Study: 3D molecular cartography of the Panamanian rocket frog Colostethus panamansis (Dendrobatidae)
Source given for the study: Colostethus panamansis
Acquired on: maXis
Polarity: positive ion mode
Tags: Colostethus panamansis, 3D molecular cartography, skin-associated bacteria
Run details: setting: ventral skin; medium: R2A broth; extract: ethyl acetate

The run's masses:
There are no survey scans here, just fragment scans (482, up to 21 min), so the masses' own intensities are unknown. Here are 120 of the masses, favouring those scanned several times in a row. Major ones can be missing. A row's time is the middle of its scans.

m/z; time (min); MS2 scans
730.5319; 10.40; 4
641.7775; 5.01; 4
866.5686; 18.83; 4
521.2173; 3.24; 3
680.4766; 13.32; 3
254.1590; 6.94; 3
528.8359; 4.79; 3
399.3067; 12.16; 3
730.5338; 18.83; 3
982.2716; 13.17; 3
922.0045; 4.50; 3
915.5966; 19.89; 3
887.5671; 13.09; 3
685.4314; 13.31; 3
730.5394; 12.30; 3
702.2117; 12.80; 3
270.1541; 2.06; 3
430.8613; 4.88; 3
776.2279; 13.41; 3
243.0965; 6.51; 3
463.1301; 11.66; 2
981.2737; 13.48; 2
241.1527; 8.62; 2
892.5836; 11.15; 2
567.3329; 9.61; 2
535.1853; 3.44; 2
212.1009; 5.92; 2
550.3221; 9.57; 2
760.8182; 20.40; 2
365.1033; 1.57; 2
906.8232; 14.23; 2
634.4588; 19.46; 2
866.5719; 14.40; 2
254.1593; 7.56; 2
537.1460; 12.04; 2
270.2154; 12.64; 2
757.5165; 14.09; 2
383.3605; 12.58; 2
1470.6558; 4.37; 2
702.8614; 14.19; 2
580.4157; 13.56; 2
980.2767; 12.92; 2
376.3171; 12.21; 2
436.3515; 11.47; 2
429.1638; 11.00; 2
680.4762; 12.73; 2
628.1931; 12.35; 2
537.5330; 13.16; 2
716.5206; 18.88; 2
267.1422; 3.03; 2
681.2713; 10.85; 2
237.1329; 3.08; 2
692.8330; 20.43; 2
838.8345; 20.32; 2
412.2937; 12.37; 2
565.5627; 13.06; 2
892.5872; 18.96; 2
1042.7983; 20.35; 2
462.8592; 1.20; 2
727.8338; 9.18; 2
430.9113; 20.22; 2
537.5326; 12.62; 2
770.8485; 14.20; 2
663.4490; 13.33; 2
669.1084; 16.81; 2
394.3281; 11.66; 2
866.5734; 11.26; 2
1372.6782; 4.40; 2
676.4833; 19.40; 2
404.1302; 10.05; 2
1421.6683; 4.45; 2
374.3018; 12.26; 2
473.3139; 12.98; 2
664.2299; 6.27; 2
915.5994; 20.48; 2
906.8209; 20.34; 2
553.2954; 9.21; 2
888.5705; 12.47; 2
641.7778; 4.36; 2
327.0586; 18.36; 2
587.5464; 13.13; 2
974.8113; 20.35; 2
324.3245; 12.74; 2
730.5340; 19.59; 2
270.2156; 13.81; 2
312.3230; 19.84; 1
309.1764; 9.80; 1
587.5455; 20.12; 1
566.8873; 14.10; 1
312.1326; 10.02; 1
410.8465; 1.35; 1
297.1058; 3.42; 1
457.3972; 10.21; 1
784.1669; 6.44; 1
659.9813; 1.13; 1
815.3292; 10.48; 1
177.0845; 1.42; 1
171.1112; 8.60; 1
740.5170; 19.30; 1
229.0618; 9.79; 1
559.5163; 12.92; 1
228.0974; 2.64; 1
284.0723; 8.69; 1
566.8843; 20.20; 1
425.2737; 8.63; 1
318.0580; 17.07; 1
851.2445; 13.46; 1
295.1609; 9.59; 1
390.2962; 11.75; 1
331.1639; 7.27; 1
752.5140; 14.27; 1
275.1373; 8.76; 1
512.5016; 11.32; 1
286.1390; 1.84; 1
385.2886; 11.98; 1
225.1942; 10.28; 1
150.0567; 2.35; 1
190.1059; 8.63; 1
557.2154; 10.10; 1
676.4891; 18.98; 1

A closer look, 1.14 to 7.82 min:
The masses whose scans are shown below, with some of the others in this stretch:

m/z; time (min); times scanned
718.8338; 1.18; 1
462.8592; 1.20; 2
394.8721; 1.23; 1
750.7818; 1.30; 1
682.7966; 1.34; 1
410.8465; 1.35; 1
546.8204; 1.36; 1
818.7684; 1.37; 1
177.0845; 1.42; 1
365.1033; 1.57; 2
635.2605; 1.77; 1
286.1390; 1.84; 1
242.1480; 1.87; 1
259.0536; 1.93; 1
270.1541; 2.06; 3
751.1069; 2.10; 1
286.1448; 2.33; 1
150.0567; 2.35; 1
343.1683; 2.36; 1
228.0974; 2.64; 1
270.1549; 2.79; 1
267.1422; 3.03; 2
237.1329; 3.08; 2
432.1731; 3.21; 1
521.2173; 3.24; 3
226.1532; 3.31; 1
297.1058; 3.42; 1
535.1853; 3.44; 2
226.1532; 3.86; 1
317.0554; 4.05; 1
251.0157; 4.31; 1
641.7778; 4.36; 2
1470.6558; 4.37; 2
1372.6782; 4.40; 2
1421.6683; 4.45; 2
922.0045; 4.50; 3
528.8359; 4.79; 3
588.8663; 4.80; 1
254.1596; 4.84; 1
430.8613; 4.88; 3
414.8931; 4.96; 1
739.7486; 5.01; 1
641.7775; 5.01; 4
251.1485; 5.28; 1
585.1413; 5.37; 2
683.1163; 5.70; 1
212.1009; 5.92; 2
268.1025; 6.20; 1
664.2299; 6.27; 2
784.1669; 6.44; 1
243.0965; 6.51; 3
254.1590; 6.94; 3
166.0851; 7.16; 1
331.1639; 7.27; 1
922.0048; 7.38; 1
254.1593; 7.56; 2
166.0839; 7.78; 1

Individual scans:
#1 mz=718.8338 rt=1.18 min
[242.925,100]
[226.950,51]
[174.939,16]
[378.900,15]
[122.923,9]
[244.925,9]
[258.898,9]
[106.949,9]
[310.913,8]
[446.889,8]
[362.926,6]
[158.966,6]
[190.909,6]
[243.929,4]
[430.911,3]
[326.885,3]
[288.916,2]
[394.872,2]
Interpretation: Likely salt cluster ion: C10H10O20Na10K+.

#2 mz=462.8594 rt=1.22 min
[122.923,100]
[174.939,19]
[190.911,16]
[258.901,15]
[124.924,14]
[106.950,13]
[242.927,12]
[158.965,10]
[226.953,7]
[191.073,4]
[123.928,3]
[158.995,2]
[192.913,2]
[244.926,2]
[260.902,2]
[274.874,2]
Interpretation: Likely inorganic or metal-containing ion.

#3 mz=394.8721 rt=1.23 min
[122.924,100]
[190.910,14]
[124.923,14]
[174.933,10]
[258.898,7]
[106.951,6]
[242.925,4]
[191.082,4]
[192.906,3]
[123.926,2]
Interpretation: Likely inorganic or metal-containing ion.

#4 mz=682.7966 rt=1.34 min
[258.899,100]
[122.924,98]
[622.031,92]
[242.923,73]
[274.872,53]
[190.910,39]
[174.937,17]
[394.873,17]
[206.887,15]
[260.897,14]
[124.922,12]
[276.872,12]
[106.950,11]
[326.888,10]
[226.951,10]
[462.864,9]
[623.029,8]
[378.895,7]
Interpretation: Likely inorganic or metal-containing ion. This scan alone may not settle the call.

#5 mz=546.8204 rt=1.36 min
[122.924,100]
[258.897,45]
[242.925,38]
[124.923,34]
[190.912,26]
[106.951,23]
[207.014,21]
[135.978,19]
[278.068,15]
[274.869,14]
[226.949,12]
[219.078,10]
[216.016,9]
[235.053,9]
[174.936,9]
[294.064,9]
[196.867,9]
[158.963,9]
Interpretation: Likely inorganic or metal-containing ion. This scan alone may not settle the call.

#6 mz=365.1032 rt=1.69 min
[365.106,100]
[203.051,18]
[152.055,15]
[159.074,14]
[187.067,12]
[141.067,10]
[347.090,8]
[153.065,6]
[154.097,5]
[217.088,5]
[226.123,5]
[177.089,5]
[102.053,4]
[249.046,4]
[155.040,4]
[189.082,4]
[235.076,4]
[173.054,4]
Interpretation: Losses from the precursor: H2O to 347.090, C6H10O5 to 203.051. Best ion formula, uncertain: C12H22NaO11+. This scan alone may not settle the call.

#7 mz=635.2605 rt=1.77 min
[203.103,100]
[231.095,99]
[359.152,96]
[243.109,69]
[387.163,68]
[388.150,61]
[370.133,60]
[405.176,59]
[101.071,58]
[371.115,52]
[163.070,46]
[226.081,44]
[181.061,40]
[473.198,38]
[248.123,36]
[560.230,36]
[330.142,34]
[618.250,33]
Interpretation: Losses from the precursor: C2H5NO2 to 560.230. Fragments with one fitting formula: 101.071 C4H9N2O+. Formula: undetermined. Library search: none.

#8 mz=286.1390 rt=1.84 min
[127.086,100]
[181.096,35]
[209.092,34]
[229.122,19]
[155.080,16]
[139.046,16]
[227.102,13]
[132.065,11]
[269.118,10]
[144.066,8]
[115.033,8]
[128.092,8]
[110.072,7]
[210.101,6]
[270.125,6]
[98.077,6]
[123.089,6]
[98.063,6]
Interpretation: Fragments with one fitting formula: 132.065 C5H10NO3+. Tentative formulas, best first: C12H20N3O5+ 0.15. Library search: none.

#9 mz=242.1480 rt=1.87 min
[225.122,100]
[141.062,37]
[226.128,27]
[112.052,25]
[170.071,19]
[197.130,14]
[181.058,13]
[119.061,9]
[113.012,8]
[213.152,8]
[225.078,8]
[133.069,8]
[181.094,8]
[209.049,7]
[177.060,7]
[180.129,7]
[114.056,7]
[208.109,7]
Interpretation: Losses from the precursor: NH3 to 225.122. Best ion formula, uncertain: C11H20N3O3+. This scan alone may not settle the call.
Candidates for C11H19N3O3 [M+H]+, with the chance of each:
  NCCCCC1NC(=O)C2CC(O)CN2C1=O (in silico), p=0.08
  CC(C)CC1NC(=O)C(CCC(N)=O)NC1=O, p=0.06
  not listed, p=0.86

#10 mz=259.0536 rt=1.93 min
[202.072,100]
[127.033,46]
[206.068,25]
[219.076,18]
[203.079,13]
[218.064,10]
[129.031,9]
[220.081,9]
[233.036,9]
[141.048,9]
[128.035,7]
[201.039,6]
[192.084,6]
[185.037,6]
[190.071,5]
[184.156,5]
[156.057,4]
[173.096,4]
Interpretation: Tentative formulas, best first: C13H11N2O2S+ 0.40. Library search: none.

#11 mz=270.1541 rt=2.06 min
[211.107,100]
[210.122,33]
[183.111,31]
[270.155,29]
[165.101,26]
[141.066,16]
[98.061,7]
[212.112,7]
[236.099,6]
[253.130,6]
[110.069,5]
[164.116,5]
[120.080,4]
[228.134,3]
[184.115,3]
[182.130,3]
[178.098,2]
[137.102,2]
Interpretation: Likely formula C11H19N5O3 ([M+H]+, ion C11H20N5O3+).

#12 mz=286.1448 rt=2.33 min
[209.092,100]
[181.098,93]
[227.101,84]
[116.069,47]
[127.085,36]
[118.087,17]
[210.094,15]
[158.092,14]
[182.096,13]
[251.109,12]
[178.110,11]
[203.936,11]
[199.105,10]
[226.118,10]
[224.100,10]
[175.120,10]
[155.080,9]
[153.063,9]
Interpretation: Losses from the precursor: H2O + NH3 to 251.109. Fragments with one fitting formula: 118.087 C5H12NO2+, 116.069 C5H10NO2+. Formula: undetermined. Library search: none.

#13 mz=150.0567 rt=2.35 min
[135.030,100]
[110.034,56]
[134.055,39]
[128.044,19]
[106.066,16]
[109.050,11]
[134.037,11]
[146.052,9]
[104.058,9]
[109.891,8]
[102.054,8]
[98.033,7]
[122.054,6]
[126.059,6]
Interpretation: Losses from the precursor: CO2 to 106.066. Fragments with one fitting formula: 102.054 C4H8NO2+. Formula: undetermined. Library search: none.

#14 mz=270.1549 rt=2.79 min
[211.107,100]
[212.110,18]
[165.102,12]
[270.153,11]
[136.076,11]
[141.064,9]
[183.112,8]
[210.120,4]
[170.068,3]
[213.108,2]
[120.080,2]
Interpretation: Peaks explained: 211.107 C10H15N2O3+, 165.102 C9H13N2O+, 136.076 C8H10NO+. Likely formula C11H19N5O3 ([M+H]+, ion C11H20N5O3+). Likely class: Carboxylic acids and derivatives.
Candidates for C11H19N5O3 [M+H]+, with the chance of each:
  N=C(N)NCCCC1NC(=O)C2CC(O)CN2C1=O (in silico), p=0.15
  NC(N)=NCCCC1NC2CCC(C(=O)O)N2C1=O (in silico), p=0.03
  not listed, p=0.82

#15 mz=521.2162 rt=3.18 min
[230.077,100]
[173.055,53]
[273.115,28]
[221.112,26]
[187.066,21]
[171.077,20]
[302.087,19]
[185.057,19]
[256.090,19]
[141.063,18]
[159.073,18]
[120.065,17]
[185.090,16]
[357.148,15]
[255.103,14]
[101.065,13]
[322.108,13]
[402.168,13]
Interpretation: Fragments with one fitting formula: 120.065 C4H10NO3+. Formula: undetermined. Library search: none.

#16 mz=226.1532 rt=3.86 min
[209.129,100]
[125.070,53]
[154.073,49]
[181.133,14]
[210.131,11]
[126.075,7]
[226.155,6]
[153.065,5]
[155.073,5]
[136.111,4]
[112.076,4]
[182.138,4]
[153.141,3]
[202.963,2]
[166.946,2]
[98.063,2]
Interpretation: Likely formula C11H19N3O2 ([M+H]+, ion C11H20N3O2+). Likely class: Carboxylic acids and derivatives.
Candidates for C11H19N3O2 [M+H]+, with the chance of each:
  NCCCCC1NC(=O)C2CCCN2C1=O, p=0.39
  not listed, p=0.61

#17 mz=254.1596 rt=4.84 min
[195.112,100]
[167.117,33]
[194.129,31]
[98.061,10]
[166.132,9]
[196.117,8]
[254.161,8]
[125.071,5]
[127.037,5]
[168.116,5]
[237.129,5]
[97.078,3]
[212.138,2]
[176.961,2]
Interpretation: Likely formula C11H19N5O2 ([M+H]+, ion C11H20N5O2+). Likely class: Carboxylic acids and derivatives.
Candidates for C11H19N5O2 [M+H]+, with the chance of each:
  Verpacamide A, NC(N)=NCCCC1NC(=O)C2CCCN2C1=O, p=0.35
  not listed, p=0.65

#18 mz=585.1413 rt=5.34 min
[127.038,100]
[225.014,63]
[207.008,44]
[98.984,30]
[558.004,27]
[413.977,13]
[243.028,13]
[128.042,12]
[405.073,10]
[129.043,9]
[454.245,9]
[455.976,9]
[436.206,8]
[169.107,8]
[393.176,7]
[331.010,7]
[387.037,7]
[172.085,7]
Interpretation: Fragment formulas: 225.014 C6H10O7P+, 127.038 C6H7O3+, 98.984 H4O4P+. Best ion formula, uncertain: C18H34O19P+.
Candidates for C18H33O19P [M+H]+, with the chance of each:
  O=P(O)(O)OC1C(OC2OC(CO)C(O)C(O)C2O)C(O)OC(CO)C1OC1OC(CO)C(O)C(O)C1O, p=0.04
  beta-Galp-(1->3)-Galp6P-(1->4)-Manp, O=P(O)(O)OCC1OC(OC2C(CO)OC(O)C(O)C2O)C(O)C(OC2OC(CO)C(O)C(O)C2O)C1O, p=0.04
  O=P(O)(O)OCC1OC(OC2C(OC3C(O)C(O)OC(CO)C3O)OC(CO)C(O)C2O)C(O)C(O)C1O, p=0.03
  not listed, p=0.89

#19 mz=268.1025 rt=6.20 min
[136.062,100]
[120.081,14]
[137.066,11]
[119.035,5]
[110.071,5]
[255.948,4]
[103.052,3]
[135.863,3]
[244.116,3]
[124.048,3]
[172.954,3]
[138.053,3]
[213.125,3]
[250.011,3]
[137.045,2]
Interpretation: Losses from the precursor: C5H8O4 to 136.062. Best ion formula, uncertain: C10H14N5O4+.
Candidates for C10H13N5O4 [M+H]+, with the chance of each:
  Adenosine, Nc1ncnc2c1ncn2C1OC(CO)C(O)C1O, p=0.11
  2-(6-aminopurin-9-yl)-5-methoxyoxolane-3,4-diol, COC1OC(n2cnc3c(N)ncnc32)C(O)C1O, p=0.05
  2-(hydroxymethyl)-5-(2-imino-1H-purin-9-yl)oxolane-3,4-diol, N=c1nc2c(c[nH]1)ncn2C1OC(CO)C(O)C1O, p=0.04
  not listed, p=0.80

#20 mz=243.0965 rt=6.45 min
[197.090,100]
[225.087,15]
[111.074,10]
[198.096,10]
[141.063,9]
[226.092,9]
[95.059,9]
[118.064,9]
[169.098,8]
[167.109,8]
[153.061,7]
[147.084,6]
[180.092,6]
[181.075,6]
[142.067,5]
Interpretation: Assigned ions: 225.087 C10H13N2O4+, 197.090 C9H13N2O3+. Likely formula C10H14N2O5 ([M+H]+, ion C10H15N2O5+).
Candidates for C10H14N2O5 [M+H]+, with the chance of each:
  O=C(O)CCC1NC(=O)C2CC(O)CN2C1=O (in silico), p=0.13
  O=C(O)C(O)CC1NC(=O)C2CCCN2C1=O (in silico), p=0.03
  not listed, p=0.84

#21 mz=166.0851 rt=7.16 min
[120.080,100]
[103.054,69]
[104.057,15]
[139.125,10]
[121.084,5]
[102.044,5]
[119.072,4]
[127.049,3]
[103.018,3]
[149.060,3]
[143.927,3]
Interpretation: Losses from the precursor: CH2O2 to 120.080. [M+H]+ of C9H11NO2; best candidate, uncertain: Phenylalanine, NC(Cc1ccccc1)C(=O)O. Likely class: Carboxylic acids and derivatives.
Candidates for C9H11NO2 [M+H]+, with the chance of each:
  Phenylalanine, NC(Cc1ccccc1)C(=O)O, p=0.61
  not listed, p=0.39

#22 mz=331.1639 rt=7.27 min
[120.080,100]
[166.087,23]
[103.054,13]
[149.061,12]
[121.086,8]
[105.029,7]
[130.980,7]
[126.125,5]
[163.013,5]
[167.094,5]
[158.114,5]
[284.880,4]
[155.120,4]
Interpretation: Assigned ions: 166.087 C9H12NO2+, 149.061 C9H9O2+, 120.080 C8H10N+, 103.054 C8H7+. Composition C18H23N2O4+; not identified further.

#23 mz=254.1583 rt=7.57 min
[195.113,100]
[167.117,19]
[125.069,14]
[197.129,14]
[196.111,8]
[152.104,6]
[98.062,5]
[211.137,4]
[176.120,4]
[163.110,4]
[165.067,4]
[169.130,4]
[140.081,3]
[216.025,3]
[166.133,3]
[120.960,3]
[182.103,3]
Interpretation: Tentatively Verpacamide A, NC(N)=NCCCC1NC(=O)C2CCCN2C1=O or a related isomer (C11H19N5O2, [M+H]+). This scan alone may not settle the call.

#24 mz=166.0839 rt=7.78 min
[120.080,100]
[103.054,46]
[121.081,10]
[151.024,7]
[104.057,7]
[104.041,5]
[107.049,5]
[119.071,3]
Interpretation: [M+H]+ of C9H11NO2; best candidate, uncertain: Phenylalanine, NC(Cc1ccccc1)C(=O)O. Likely class: Carboxylic acids and derivatives.
Candidates for C9H11NO2 [M+H]+, with the chance of each:
  Phenylalanine, NC(Cc1ccccc1)C(=O)O, p=0.61
  not listed, p=0.39

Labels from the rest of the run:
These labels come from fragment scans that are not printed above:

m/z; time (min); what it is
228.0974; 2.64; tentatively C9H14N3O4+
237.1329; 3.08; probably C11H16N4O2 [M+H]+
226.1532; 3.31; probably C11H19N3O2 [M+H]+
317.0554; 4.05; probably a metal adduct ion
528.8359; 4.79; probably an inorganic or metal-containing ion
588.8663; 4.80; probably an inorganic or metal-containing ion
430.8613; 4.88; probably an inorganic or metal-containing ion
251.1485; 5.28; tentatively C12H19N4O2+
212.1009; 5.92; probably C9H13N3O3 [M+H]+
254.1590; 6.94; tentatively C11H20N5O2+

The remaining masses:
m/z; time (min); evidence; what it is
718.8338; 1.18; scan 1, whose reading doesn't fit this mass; unknown
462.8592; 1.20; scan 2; probably an inorganic or metal-containing ion
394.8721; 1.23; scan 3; probably an inorganic or metal-containing ion
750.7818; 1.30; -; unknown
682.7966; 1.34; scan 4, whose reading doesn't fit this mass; unknown
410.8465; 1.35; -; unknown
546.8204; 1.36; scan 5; probably an inorganic or metal-containing ion
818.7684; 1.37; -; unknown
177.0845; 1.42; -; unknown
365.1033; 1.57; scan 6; tentatively C12H22NaO11+
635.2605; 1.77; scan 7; unknown
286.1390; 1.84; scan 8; unknown
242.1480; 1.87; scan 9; tentatively C11H20N3O3+
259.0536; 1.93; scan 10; unknown
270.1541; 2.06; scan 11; probably C11H19N5O3 [M+H]+
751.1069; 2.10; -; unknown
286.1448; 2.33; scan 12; unknown
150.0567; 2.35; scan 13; unknown
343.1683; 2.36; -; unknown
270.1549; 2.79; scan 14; probably C11H19N5O3 [M+H]+
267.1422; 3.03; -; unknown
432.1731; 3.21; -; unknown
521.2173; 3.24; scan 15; unknown
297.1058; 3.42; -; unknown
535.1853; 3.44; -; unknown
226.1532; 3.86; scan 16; probably C11H19N3O2 [M+H]+
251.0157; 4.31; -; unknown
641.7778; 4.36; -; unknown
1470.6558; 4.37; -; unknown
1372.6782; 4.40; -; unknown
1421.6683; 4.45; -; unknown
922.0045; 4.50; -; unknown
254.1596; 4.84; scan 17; probably C11H19N5O2 [M+H]+
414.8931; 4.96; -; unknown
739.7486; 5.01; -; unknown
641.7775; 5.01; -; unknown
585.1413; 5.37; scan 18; tentatively C18H34O19P+
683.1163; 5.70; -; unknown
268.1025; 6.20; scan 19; tentatively C10H14N5O4+
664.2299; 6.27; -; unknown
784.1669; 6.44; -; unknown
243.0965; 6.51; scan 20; probably C10H14N2O5 [M+H]+
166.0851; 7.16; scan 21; tentatively Phenylalanine, C9H11NO2 [M+H]+
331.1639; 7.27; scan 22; C18H23N2O4+
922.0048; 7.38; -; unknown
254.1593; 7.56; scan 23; tentatively Verpacamide A or an isomer, C11H19N5O2 [M+H]+
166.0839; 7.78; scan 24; tentatively Phenylalanine, C9H11NO2 [M+H]+